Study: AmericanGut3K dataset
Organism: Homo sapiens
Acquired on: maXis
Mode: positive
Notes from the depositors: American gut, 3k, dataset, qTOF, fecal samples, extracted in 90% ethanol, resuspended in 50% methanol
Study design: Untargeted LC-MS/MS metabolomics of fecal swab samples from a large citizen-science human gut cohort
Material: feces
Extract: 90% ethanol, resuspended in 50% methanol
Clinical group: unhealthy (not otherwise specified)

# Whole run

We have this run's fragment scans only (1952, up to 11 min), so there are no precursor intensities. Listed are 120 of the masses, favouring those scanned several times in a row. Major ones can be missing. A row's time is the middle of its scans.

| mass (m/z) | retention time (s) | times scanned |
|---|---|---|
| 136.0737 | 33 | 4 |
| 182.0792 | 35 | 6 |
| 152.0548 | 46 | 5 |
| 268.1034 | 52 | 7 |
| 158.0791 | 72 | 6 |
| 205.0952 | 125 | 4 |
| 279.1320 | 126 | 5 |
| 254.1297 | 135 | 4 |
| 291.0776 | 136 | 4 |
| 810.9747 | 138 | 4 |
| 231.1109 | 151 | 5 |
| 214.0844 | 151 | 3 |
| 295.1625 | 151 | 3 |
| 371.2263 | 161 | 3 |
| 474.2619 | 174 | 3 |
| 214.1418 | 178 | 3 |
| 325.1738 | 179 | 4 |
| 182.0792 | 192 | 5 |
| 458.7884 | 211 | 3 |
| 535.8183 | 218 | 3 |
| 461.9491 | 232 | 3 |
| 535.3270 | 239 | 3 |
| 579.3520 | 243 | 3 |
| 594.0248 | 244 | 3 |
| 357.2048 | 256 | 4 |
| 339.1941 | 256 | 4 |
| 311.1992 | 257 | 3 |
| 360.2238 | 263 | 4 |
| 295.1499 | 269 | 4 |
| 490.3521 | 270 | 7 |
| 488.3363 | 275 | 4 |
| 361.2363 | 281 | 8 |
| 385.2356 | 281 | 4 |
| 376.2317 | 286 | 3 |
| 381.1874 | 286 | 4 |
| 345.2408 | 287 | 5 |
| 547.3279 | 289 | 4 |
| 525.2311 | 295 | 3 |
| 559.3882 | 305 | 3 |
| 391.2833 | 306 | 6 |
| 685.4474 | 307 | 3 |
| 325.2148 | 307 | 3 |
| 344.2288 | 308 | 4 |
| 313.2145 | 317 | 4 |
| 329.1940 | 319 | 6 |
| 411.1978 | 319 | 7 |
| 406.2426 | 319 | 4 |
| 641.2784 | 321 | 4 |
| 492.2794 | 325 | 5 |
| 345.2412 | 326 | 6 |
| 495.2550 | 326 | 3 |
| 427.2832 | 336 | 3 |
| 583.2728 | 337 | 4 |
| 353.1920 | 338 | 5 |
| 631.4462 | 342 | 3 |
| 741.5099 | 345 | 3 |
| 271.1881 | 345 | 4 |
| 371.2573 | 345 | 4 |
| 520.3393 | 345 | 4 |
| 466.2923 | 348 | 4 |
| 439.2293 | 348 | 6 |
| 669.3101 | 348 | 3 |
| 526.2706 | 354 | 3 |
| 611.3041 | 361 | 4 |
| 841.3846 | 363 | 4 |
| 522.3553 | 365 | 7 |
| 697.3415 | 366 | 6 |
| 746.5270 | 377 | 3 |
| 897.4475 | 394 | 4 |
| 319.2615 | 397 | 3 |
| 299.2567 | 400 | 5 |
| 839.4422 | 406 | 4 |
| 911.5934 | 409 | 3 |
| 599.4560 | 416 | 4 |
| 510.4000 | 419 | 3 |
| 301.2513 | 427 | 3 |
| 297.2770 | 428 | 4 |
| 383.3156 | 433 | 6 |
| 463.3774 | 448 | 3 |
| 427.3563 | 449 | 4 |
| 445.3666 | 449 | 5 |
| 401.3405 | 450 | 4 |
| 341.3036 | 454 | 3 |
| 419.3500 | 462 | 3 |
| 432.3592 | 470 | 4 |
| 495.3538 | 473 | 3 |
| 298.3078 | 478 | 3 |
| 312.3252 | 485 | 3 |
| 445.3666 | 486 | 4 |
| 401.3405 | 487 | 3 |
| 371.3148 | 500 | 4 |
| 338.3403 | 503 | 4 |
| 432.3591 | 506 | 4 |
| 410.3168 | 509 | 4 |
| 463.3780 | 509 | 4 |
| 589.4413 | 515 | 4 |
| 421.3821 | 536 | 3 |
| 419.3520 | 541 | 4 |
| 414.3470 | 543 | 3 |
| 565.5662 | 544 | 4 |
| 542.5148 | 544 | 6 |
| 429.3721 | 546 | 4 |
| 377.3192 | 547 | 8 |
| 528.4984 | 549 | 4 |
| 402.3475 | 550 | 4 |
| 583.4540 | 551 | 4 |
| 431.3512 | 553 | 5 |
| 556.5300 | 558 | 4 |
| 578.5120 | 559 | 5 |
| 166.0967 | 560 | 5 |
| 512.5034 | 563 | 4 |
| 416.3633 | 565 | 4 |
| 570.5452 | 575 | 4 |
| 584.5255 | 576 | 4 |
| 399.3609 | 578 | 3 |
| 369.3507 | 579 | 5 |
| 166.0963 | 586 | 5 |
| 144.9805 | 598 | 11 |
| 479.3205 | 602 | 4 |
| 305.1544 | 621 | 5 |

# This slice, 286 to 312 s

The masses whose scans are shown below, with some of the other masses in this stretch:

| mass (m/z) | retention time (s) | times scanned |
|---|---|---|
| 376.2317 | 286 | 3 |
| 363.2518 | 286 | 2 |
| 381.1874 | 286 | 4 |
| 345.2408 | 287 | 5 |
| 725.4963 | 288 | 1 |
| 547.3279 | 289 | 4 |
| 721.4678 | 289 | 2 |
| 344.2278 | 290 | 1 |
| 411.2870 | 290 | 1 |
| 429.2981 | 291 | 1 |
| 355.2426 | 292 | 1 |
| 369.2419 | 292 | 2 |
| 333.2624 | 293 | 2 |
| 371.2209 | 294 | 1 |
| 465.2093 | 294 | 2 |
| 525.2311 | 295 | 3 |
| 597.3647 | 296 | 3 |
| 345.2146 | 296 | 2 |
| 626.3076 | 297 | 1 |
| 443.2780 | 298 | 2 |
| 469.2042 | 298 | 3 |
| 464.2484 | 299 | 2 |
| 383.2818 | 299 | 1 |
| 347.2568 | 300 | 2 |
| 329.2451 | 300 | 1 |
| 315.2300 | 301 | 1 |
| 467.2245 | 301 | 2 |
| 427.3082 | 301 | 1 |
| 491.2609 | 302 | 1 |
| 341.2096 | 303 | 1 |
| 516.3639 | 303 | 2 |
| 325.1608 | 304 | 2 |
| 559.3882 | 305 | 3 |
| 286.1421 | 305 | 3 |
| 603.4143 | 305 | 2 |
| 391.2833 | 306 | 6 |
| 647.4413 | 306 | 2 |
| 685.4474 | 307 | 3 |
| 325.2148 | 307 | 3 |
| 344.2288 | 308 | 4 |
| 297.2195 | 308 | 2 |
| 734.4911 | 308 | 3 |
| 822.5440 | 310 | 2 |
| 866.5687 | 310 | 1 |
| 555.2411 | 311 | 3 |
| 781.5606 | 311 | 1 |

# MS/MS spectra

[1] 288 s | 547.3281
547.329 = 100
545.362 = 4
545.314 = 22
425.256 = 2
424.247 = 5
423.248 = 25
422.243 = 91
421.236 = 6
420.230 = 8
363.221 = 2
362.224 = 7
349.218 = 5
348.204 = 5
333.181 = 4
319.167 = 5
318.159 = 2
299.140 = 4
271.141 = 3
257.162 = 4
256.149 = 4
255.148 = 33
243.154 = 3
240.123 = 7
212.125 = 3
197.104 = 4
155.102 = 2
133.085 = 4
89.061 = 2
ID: Likely formula C32H42N4O4 ([M+H]+, ion C32H43N4O4+). Estimated probability 0.75. Likely class: Tetrapyrroles and derivatives.
Peak formulas, by exact mass:
- m/z 547.329 precursor
- m/z 420.230 C30H30NO+
- m/z 362.224 C23H28N3O+ loss of C9H15NO3
- m/z 349.218 C18H29N4O3+ loss of C14H14O
- m/z 348.204 C22H26N3O+ loss of C10H17NO3
- m/z 319.167 C22H23O2+
- m/z 257.162 C16H21N2O+
- m/z 255.148 C16H19N2O+
- m/z 240.123 C12H18NO4+
- m/z 197.104 C13H13N2+

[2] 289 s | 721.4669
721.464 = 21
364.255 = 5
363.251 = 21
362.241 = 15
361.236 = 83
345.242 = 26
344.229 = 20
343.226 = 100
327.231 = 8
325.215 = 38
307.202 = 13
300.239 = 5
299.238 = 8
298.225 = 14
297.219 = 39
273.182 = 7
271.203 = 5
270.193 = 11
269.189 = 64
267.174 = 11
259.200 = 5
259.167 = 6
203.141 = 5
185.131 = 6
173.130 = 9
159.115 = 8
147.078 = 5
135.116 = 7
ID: The ion at 361.236 would be the monomer if this is a proton-bound dimer. Formula candidates: C44H65O8+, score 0.14.

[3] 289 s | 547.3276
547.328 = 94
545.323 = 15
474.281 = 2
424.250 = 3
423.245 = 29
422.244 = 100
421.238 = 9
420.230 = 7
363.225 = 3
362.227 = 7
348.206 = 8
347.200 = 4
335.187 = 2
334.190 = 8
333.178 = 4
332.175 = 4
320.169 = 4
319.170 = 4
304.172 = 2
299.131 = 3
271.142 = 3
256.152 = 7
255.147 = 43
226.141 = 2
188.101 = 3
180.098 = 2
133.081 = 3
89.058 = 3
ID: Likely formula C32H42N4O4 ([M+H]+, ion C32H43N4O4+). Estimated probability 0.76. Likely class: Tetrapyrroles and derivatives.
Peak formulas, by exact mass:
- m/z 420.230 C30H30NO+
- m/z 362.227 C21H32NO4+ loss of C11H11N3
- m/z 348.206 C22H26N3O+ loss of C10H17NO3
- m/z 347.200 C24H27O2+
- m/z 334.190 C21H24N3O+
- m/z 319.170 C22H23O2+
- m/z 255.147 C16H19N2O+

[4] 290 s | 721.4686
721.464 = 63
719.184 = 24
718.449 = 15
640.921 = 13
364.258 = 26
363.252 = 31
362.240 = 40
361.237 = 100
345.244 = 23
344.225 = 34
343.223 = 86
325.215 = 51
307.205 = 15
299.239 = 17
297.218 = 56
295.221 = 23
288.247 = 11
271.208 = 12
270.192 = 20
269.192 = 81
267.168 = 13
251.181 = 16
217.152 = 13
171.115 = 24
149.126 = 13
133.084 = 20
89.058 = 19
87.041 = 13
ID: Tentative composition C44H65O8+. Another ion of the same compound would help confirm this. Estimated probability 0.50.
Peak formulas, by exact mass:
- m/z 721.464 precursor
- m/z 363.252 C22H35O4+
- m/z 361.237 C22H33O4+
- m/z 343.223 C22H31O3+
- m/z 325.215 C22H29O2+
- m/z 307.205 C22H27O+
- m/z 297.218 C21H29O+
- m/z 251.181 C12H27O5+
- m/z 171.115 C13H15+

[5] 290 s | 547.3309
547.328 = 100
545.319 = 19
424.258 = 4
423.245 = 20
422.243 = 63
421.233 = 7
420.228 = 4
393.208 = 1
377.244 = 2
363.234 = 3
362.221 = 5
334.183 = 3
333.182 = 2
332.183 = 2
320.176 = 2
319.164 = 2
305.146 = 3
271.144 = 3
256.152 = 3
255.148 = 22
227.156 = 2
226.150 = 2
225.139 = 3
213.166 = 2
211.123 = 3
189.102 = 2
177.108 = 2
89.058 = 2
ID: Likely formula C32H42N4O4 ([M+H]+, ion C32H43N4O4+). Estimated probability 0.74. Likely class: Tetrapyrroles and derivatives. This scan alone may not settle the call.
Peak formulas, by exact mass:
- m/z 547.328 precursor
- m/z 421.233 C27H33O4+ loss of C5H10N4
- m/z 363.234 C19H31N4O3+ loss of C13H12O
- m/z 362.221 C23H28N3O+ loss of C9H15NO3
- m/z 305.146 C16H21N2O4+
- m/z 255.148 C16H19N2O+
- m/z 225.139 C15H17N2+
- m/z 211.123 C14H15N2+

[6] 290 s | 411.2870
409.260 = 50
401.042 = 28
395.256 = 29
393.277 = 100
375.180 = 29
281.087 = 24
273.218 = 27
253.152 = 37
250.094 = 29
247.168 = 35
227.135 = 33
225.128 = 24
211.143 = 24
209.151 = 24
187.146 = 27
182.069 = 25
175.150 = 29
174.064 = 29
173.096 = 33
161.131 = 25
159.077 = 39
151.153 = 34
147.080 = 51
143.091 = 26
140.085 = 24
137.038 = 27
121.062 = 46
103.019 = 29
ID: Tentative composition C27H39O3+.

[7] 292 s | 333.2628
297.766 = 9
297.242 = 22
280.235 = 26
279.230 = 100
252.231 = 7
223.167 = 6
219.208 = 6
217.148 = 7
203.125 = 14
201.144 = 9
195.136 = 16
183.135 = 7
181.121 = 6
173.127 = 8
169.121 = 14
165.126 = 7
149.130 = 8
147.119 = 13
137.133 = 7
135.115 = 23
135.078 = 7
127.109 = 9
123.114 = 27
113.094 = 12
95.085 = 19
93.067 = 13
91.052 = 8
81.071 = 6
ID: Likely formula C18H36O5 ([M+H]+, ion C18H37O5+). This scan alone may not settle the call. Estimated probability 0.76.
Structure candidates for C18H36O5 [M+H]+, most likely first:
- 9,10,12-trihydroxyoctadecanoic acid, CCCCCCC(O)CC(O)C(O)CCCCCCCC(=O)O 8%
- Isophloionolic acid, O=C(O)CCCCCCCC(O)C(O)CCCCCCCCO 4%
- something else 88%
Peak formulas, by exact mass:
- m/z 297.242 C18H33O3+ loss of 2 H2O
- m/z 279.230 C18H31O2+ loss of 3 H2O
- m/z 219.208 C16H27+
- m/z 203.125 C10H19O4+ loss of C8H18O
- m/z 183.135 C11H19O2+
- m/z 181.121 C11H17O2+
- m/z 169.121 C10H17O2+
- m/z 165.126 C11H17O+
- m/z 149.130 C11H17+
- m/z 135.115 C10H15+
- m/z 135.078 C9H11O+
- m/z 123.114 C9H15+
- m/z 113.094 C7H13O+
- m/z 95.085 C7H11+
- m/z 91.052 C7H7+

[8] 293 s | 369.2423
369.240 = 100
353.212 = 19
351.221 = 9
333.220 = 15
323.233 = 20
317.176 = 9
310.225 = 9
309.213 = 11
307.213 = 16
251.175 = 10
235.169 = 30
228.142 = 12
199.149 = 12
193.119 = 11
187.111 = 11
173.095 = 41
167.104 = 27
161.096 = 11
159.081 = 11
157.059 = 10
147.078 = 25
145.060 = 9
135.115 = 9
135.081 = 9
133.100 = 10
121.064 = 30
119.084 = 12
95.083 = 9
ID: Tentative composition C24H33O3+. This scan alone may not settle the call. Estimated probability 0.85.
Peak formulas, by exact mass:
- m/z 369.240 precursor
- m/z 333.220 C24H29O+ loss of 2 H2O
- m/z 323.233 C23H31O+ loss of CH2O2
- m/z 251.175 C19H23+ loss of C5H10O3
- m/z 235.169 C15H23O2+ loss of C9H10O
- m/z 193.119 C12H17O2+ loss of C12H16O
- m/z 187.111 C13H15O+ loss of C11H18O2
- m/z 173.095 C12H13O+ loss of C12H20O2
- m/z 167.104 C10H15O2+
- m/z 161.096 C11H13O+
- m/z 147.078 C10H11O+
- m/z 135.115 C10H15+
- m/z 135.081 C9H11O+
- m/z 133.100 C10H13+
- m/z 121.064 C8H9O+
- m/z 119.084 C9H11+
- m/z 95.083 C7H11+

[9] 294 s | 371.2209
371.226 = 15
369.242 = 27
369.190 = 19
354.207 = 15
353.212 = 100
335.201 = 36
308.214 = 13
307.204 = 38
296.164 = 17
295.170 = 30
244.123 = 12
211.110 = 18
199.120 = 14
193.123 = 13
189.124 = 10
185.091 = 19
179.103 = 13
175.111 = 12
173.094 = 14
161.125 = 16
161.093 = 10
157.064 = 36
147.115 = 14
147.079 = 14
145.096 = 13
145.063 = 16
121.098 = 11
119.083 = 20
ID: Elutes with scan 7, and together they fit one molecule, C18H36O5, as [M+H]+ there and [M+K]+ here. From this scan alone: Neutral losses: H2O to 353.212, 2 H2O to 335.201, CH2O2 + H2O to 307.204.

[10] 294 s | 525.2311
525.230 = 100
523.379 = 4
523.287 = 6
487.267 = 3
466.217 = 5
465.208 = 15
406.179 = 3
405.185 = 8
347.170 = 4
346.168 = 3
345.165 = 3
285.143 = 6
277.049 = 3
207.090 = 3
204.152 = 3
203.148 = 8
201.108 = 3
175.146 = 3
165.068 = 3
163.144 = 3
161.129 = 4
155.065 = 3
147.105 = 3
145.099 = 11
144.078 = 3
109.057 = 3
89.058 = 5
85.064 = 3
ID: Tentative composition C24H38NaO11+. This scan alone may not settle the call. Estimated probability 0.87.
Peak formulas, by exact mass:
- m/z 525.230 precursor
- m/z 347.170 C16H27O8+ loss of C8H11NaO3
- m/z 345.165 C18H26NaO5+ loss of C6H12O6
- m/z 201.108 C8H18NaO4+
- m/z 165.068 C13H9+
- m/z 155.065 C6H12NaO3+
- m/z 89.058 C4H9O2+
- m/z 85.064 C5H9O+

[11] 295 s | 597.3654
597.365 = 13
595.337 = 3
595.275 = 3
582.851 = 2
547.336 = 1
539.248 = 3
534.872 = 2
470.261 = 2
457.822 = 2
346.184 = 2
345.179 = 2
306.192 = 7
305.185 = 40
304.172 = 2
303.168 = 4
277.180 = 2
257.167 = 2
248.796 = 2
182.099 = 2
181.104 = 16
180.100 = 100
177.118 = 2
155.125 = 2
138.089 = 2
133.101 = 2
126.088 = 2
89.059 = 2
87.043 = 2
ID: [M+H]+ of C33H48N4O6; best candidate, uncertain: Stercobilinogen, CCC1C(=O)NC(Cc2[nH]c(Cc3[nH]c(CC4NC(=O)C(C)C4CC)c(C)c3CCC(=O)O)c(CCC(=O)O)c2C)C1C. This scan alone may not settle the call. Estimated probability 0.64.
Structure candidates for C33H48N4O6 [M+H]+, most likely first:
- Stercobilinogen, CCC1C(=O)NC(Cc2[nH]c(Cc3[nH]c(CC4NC(=O)C(C)C4CC)c(C)c3CCC(=O)O)c(CCC(=O)O)c2C)C1C 64%
- something else 36%
Peak formulas, by exact mass:
- m/z 597.365 precursor
- m/z 303.168 C17H23N2O3+
- m/z 180.100 C10H14NO2+

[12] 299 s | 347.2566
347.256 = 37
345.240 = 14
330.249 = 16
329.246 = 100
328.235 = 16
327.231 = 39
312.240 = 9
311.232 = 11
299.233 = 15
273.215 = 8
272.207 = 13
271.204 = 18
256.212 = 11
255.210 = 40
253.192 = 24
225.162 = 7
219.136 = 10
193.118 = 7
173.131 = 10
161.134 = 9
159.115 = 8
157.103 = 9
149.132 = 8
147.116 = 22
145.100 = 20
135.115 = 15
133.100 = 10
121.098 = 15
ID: Tentative composition C22H35O3+. Estimated probability 0.88.
Peak formulas, by exact mass:
- m/z 347.256 precursor
- m/z 329.246 C22H33O2+ loss of H2O
- m/z 311.232 C22H31O+ loss of 2 H2O
- m/z 299.233 C21H31O+ loss of CH4O2
- m/z 271.204 C19H27O+ loss of C3H8O2
- m/z 255.210 C19H27+ loss of C3H8O3
- m/z 253.192 C19H25+
- m/z 219.136 C14H19O2+ loss of C8H16O
- m/z 173.131 C13H17+ loss of C9H18O3
- m/z 159.115 C12H15+ loss of C10H20O3
- m/z 149.132 C11H17+ loss of C11H18O3
- m/z 147.116 C11H15+
- m/z 145.100 C11H13+
- m/z 135.115 C10H15+
- m/z 133.100 C10H13+
- m/z 121.098 C9H13+

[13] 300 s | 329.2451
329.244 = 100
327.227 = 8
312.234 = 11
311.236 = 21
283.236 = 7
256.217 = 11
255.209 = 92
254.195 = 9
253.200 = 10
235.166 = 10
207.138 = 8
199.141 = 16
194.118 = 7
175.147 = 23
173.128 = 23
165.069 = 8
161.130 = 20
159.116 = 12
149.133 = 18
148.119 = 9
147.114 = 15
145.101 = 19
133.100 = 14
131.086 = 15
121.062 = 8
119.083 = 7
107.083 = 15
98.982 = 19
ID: Composition C22H33O2+; not identified further. Estimated probability 0.94.
Peak formulas, by exact mass:
- m/z 329.244 precursor
- m/z 311.236 C22H31O+ loss of H2O
- m/z 283.236 C21H31+ loss of CH2O2
- m/z 255.209 C19H27+ loss of C3H6O2
- m/z 235.166 C15H23O2+ loss of C7H10
- m/z 207.138 C13H19O2+ loss of C9H14
- m/z 175.147 C13H19+ loss of C9H14O2
- m/z 165.069 C13H9+
- m/z 161.130 C12H17+ loss of C10H16O2
- m/z 159.116 C12H15+ loss of C10H18O2
- m/z 149.133 C11H17+ loss of C11H16O2
- m/z 145.101 C11H13+ loss of C11H20O2
- m/z 133.100 C10H13+ loss of C12H20O2
- m/z 131.086 C10H11+ loss of C12H22O2
- m/z 119.083 C9H11+

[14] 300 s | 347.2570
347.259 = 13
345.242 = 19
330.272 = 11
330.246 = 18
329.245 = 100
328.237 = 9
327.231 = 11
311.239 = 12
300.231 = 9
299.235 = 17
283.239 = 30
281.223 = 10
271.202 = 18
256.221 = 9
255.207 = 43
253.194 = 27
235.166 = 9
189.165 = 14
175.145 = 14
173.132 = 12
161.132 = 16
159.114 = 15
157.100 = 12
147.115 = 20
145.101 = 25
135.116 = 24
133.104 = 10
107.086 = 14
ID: Tentative composition C22H35O3+. Estimated probability 0.60.
Peak formulas, by exact mass:
- m/z 347.259 precursor
- m/z 329.245 C22H33O2+ loss of H2O
- m/z 299.235 C21H31O+ loss of CH4O2
- m/z 283.239 C21H31+ loss of CH2O2 + H2O
- m/z 281.223 C21H29+
- m/z 271.202 C19H27O+ loss of C3H8O2
- m/z 255.207 C19H27+ loss of C3H8O3
- m/z 253.194 C19H25+
- m/z 235.166 C15H23O2+ loss of C7H12O
- m/z 173.132 C13H17+ loss of C9H18O3
- m/z 161.132 C12H17+ loss of C10H18O3
- m/z 159.114 C12H15+ loss of C10H20O3
- m/z 157.100 C12H13+ loss of C10H22O3
- m/z 147.115 C11H15+
- m/z 145.101 C11H13+
- m/z 135.116 C10H15+
- m/z 107.086 C8H11+

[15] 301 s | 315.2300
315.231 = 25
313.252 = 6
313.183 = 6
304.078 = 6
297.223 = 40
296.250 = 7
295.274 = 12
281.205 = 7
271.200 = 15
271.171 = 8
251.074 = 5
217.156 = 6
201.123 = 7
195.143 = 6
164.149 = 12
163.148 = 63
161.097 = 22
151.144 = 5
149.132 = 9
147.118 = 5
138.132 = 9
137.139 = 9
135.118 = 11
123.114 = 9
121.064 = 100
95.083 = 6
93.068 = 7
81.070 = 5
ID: Likely formula C21H30O2 ([M+H]+, ion C21H31O2+). Estimated probability 0.77.
Peak formulas, by exact mass:
- m/z 315.231 precursor
- m/z 217.156 C15H21O+ loss of C6H10O
- m/z 163.148 C12H19+ loss of C9H12O2
- m/z 161.097 C11H13O+ loss of C10H18O
- m/z 149.132 C11H17+ loss of C10H14O2
- m/z 123.114 C9H15+ loss of C12H16O2
- m/z 121.064 C8H9O+ loss of C13H22O
- m/z 95.083 C7H11+
- m/z 93.068 C7H9+
- m/z 81.070 C6H9+

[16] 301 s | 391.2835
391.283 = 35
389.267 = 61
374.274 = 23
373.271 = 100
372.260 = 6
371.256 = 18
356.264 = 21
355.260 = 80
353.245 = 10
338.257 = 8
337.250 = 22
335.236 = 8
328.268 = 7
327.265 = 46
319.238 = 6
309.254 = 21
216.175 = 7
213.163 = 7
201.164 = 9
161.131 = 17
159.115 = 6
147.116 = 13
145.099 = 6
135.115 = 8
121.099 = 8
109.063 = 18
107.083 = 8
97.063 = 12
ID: Composition C24H39O4+; not identified further. Estimated probability 1.00. Likely class: Steroids and steroid derivatives.
Peak formulas, by exact mass:
- m/z 391.283 precursor
- m/z 373.271 C24H37O3+ loss of H2O
- m/z 355.260 C24H35O2+ loss of 2 H2O
- m/z 337.250 C24H33O+ loss of 3 H2O
- m/z 327.265 C23H35O+ loss of CH2O2 + H2O
- m/z 319.238 C24H31+
- m/z 309.254 C23H33+
- m/z 213.163 C16H21+ loss of C8H18O4
- m/z 201.164 C15H21+ loss of C9H18O4
- m/z 161.131 C12H17+
- m/z 159.115 C12H15+
- m/z 147.116 C11H15+
- m/z 145.099 C11H13+
- m/z 135.115 C10H15+
- m/z 121.099 C9H13+
- m/z 109.063 C7H9O+
- m/z 97.063 C6H9O+

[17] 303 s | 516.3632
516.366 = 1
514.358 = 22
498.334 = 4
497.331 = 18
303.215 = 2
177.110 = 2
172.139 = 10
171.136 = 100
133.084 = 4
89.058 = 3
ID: Formula candidates: C31H50NO5+, score 0.11.

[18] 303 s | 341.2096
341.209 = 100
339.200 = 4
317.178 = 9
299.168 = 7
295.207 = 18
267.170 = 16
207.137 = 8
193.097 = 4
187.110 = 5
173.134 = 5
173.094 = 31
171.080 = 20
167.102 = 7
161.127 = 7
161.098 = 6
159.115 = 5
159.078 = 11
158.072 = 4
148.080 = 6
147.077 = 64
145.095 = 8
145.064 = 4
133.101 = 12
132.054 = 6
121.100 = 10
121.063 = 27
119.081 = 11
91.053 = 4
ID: Composition C22H29O3+; not identified further. This scan alone may not settle the call. Estimated probability 0.90.
Structure candidates for C22H28O3 [M+H]+, most likely first:
- COc1ccc2c(c1)CCC1C2CCC2(C)C1CCC21CCC(=O)O1 6%
- CC12C=CC(=O)C=C1CCC1C2CCC2(C)C1CCC21CC(=O)CO1 4%
- something else 90%
Peak formulas, by exact mass:
- m/z 341.209 precursor
- m/z 267.170 C19H23O+ loss of C3H6O2
- m/z 207.137 C13H19O2+ loss of C9H10O
- m/z 187.110 C13H15O+ loss of C9H14O2
- m/z 173.094 C12H13O+ loss of C10H16O2
- m/z 171.080 C12H11O+ loss of C10H18O2
- m/z 159.115 C12H15+ loss of C10H14O3
- m/z 159.078 C11H11O+ loss of C11H18O2
- m/z 147.077 C10H11O+ loss of C12H18O2
- m/z 145.064 C10H9O+ loss of C12H20O2
- m/z 133.101 C10H13+
- m/z 121.100 C9H13+
- m/z 121.063 C8H9O+
- m/z 91.053 C7H7+

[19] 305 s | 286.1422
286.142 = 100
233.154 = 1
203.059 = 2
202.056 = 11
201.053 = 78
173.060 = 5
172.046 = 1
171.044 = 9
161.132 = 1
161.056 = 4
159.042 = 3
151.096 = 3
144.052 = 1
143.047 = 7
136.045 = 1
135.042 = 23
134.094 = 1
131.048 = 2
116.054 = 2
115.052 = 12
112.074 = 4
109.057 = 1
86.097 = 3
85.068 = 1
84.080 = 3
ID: Neutral formula C17H19NO3 ([M+H]+); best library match Piperine, SMILES O=C(C=CC=Cc1ccc2c(c1)OCO2)N1CCCCC1. Class: Alkaloids and derivatives.
Peak formulas, by exact mass:
- m/z 286.142 precursor
- m/z 201.053 C12H9O3+ (*C(=O)C=CC=Cc1ccc2c(c1)OCO2)
- m/z 173.060 C11H9O2+ (*C=CC=Cc1ccc2c(c1)OCO2)
- m/z 171.044 C11H7O2+ loss of C6H13NO
- m/z 159.042 C10H7O2+ loss of C7H13NO
- m/z 143.047 C10H7O+ loss of C7H13NO2
- m/z 135.042 C8H7O2+ loss of C9H13NO
- m/z 115.052 C9H7+ loss of C8H13NO3
- m/z 112.074 C6H10NO+ (*C(=O)N1CCCCC1)
- m/z 86.097 C5H12N+ (*N1CCCCC1)
- m/z 84.080 C5H10N+ tetrahydropyridinium (piperidine type)

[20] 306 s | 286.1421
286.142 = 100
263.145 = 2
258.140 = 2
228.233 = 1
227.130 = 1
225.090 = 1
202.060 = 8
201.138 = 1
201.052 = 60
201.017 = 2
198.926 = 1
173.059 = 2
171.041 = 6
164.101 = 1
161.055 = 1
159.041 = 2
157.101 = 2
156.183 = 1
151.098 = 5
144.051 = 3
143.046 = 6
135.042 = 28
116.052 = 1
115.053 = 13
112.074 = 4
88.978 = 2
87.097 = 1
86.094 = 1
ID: Level 3: C17H19NO3 | [M+H]+ | Piperine or isomer | O=C(C=CC=Cc1ccc2c(c1)OCO2)N1CCCCC1. Compound class: Alkaloids and derivatives.
Peak formulas, by exact mass:
- m/z 286.142 precursor
- m/z 201.052 C12H9O3+ loss of C5H11N
- m/z 173.059 C11H9O2+ loss of C6H11NO
- m/z 171.041 C11H7O2+ loss of C6H13NO
- m/z 159.041 C10H7O2+ loss of C7H13NO
- m/z 135.042 C8H7O2+ loss of C9H13NO
- m/z 115.053 C9H7+ loss of C8H13NO3
- m/z 112.074 C6H10NO+ loss of C11H10O2
- m/z 86.094 C5H12N+

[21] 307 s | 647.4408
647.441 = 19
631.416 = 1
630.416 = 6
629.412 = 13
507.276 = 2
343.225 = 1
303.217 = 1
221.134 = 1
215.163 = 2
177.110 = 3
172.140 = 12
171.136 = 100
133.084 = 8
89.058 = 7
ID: Tentative composition C36H64NaO8+. This scan alone may not settle the call. Estimated probability 0.58.
Peak formulas, by exact mass:
- m/z 647.441 precursor
- m/z 171.136 C10H19O2+

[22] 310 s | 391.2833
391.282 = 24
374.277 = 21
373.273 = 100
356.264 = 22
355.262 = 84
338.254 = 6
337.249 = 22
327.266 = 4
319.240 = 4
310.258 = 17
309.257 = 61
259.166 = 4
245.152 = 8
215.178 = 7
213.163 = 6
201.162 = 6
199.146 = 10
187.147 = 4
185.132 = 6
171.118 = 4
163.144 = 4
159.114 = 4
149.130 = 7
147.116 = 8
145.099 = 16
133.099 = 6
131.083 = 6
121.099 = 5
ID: C24H38O4, [M+H]+: 12-Ketolithocholic acid or an isomer (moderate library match). CC(CCC(=O)O)C1CCC2C3CCC4CC(O)CCC4(C)C3CC(=O)C12C. Belongs to Steroids and steroid derivatives.
Peak formulas, by exact mass:
- m/z 391.282 precursor
- m/z 373.273 C24H37O3+ loss of H2O
- m/z 355.262 C24H35O2+ loss of 2 H2O
- m/z 337.249 C24H33O+ loss of 3 H2O
- m/z 327.266 C23H35O+ loss of CH2O2 + H2O
- m/z 319.240 C24H31+
- m/z 309.257 C23H33+
- m/z 259.166 C17H23O2+ loss of C7H16O2
- m/z 245.152 C16H21O2+ loss of C8H18O2
- m/z 215.178 C16H23+ loss of C8H16O4
- m/z 213.163 C16H21+ loss of C8H18O4
- m/z 201.162 C15H21+ loss of C9H18O4
- m/z 199.146 C15H19+ loss of C9H20O4
- m/z 149.130 C11H17+
- m/z 145.099 C11H13+

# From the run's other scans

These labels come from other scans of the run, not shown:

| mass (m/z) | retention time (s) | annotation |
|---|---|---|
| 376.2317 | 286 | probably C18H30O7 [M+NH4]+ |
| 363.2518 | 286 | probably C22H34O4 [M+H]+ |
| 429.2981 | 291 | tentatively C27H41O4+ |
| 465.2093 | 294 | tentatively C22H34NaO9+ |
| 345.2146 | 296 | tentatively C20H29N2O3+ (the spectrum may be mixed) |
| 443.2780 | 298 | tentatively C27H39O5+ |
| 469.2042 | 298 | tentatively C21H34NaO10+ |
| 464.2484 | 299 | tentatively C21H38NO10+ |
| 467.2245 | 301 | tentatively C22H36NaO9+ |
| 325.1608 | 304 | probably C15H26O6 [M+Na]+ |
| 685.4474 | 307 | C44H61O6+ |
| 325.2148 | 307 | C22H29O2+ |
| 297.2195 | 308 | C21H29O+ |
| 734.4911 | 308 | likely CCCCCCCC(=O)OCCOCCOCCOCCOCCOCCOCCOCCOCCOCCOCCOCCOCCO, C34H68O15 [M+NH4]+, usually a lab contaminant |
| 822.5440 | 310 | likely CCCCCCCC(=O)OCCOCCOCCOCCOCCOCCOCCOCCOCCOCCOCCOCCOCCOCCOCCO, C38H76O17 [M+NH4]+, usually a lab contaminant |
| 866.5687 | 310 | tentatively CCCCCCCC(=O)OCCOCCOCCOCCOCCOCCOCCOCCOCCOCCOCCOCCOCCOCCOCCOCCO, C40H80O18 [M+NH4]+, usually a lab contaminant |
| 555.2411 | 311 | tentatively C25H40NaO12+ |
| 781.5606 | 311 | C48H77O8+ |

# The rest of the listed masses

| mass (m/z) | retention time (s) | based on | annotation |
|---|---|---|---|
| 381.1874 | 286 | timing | probably [M+Na]+ of the molecule that gives 376.2317 (C18H30O7) |
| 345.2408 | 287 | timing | probably [M+H-H2O]+ of the molecule that gives 363.2518 (C22H34O4) |
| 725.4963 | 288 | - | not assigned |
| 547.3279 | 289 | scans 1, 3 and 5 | probably C32H42N4O4 [M+H]+ |
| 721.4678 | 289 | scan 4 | tentatively C44H65O8+ |
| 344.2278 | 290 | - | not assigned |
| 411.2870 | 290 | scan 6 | tentatively C27H39O3+ |
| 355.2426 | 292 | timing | probably [M+Na]+ of the molecule that gives 333.2624 (C18H36O5) |
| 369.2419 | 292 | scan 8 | tentatively C24H33O3+ |
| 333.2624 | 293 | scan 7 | probably C18H36O5 [M+H]+ |
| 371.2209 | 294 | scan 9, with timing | probably [M+K]+ of the molecule that gives 333.2624 (C18H36O5) |
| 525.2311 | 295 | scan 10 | tentatively C24H38NaO11+ |
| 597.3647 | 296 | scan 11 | tentatively Stercobilinogen, C33H48N4O6 [M+H]+ |
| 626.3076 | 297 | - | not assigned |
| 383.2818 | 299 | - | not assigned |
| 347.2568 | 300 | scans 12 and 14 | tentatively C22H35O3+ |
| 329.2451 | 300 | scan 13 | C22H33O2+ |
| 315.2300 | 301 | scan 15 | probably C21H30O2 [M+H]+ |
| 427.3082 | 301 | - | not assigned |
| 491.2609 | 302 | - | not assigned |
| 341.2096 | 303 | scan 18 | probably C22H29O3+ |
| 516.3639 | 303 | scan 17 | not assigned |
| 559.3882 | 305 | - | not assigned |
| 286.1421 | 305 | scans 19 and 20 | putatively Piperine, C17H19NO3 [M+H]+ |
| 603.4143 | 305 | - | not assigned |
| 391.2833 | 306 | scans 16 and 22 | tentatively 12-Ketolithocholic acid or an isomer, C24H38O4 [M+H]+ |
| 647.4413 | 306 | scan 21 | tentatively C36H64NaO8+ |
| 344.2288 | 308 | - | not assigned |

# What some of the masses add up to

- At 286 s, 2 masses probably come from one molecule, C18H30O7: 376.2317 [M+NH4]+ and 381.1874 [M+Na]+.
- At 286 s, 2 masses probably come from one molecule, C22H34O4: 363.2518 [M+H]+ and 345.2408 [M+H-H2O]+.
- At 293 s, 3 masses probably come from one molecule, C18H36O5: 333.2624 [M+H]+, 355.2426 [M+Na]+ and 371.2209 [M+K]+.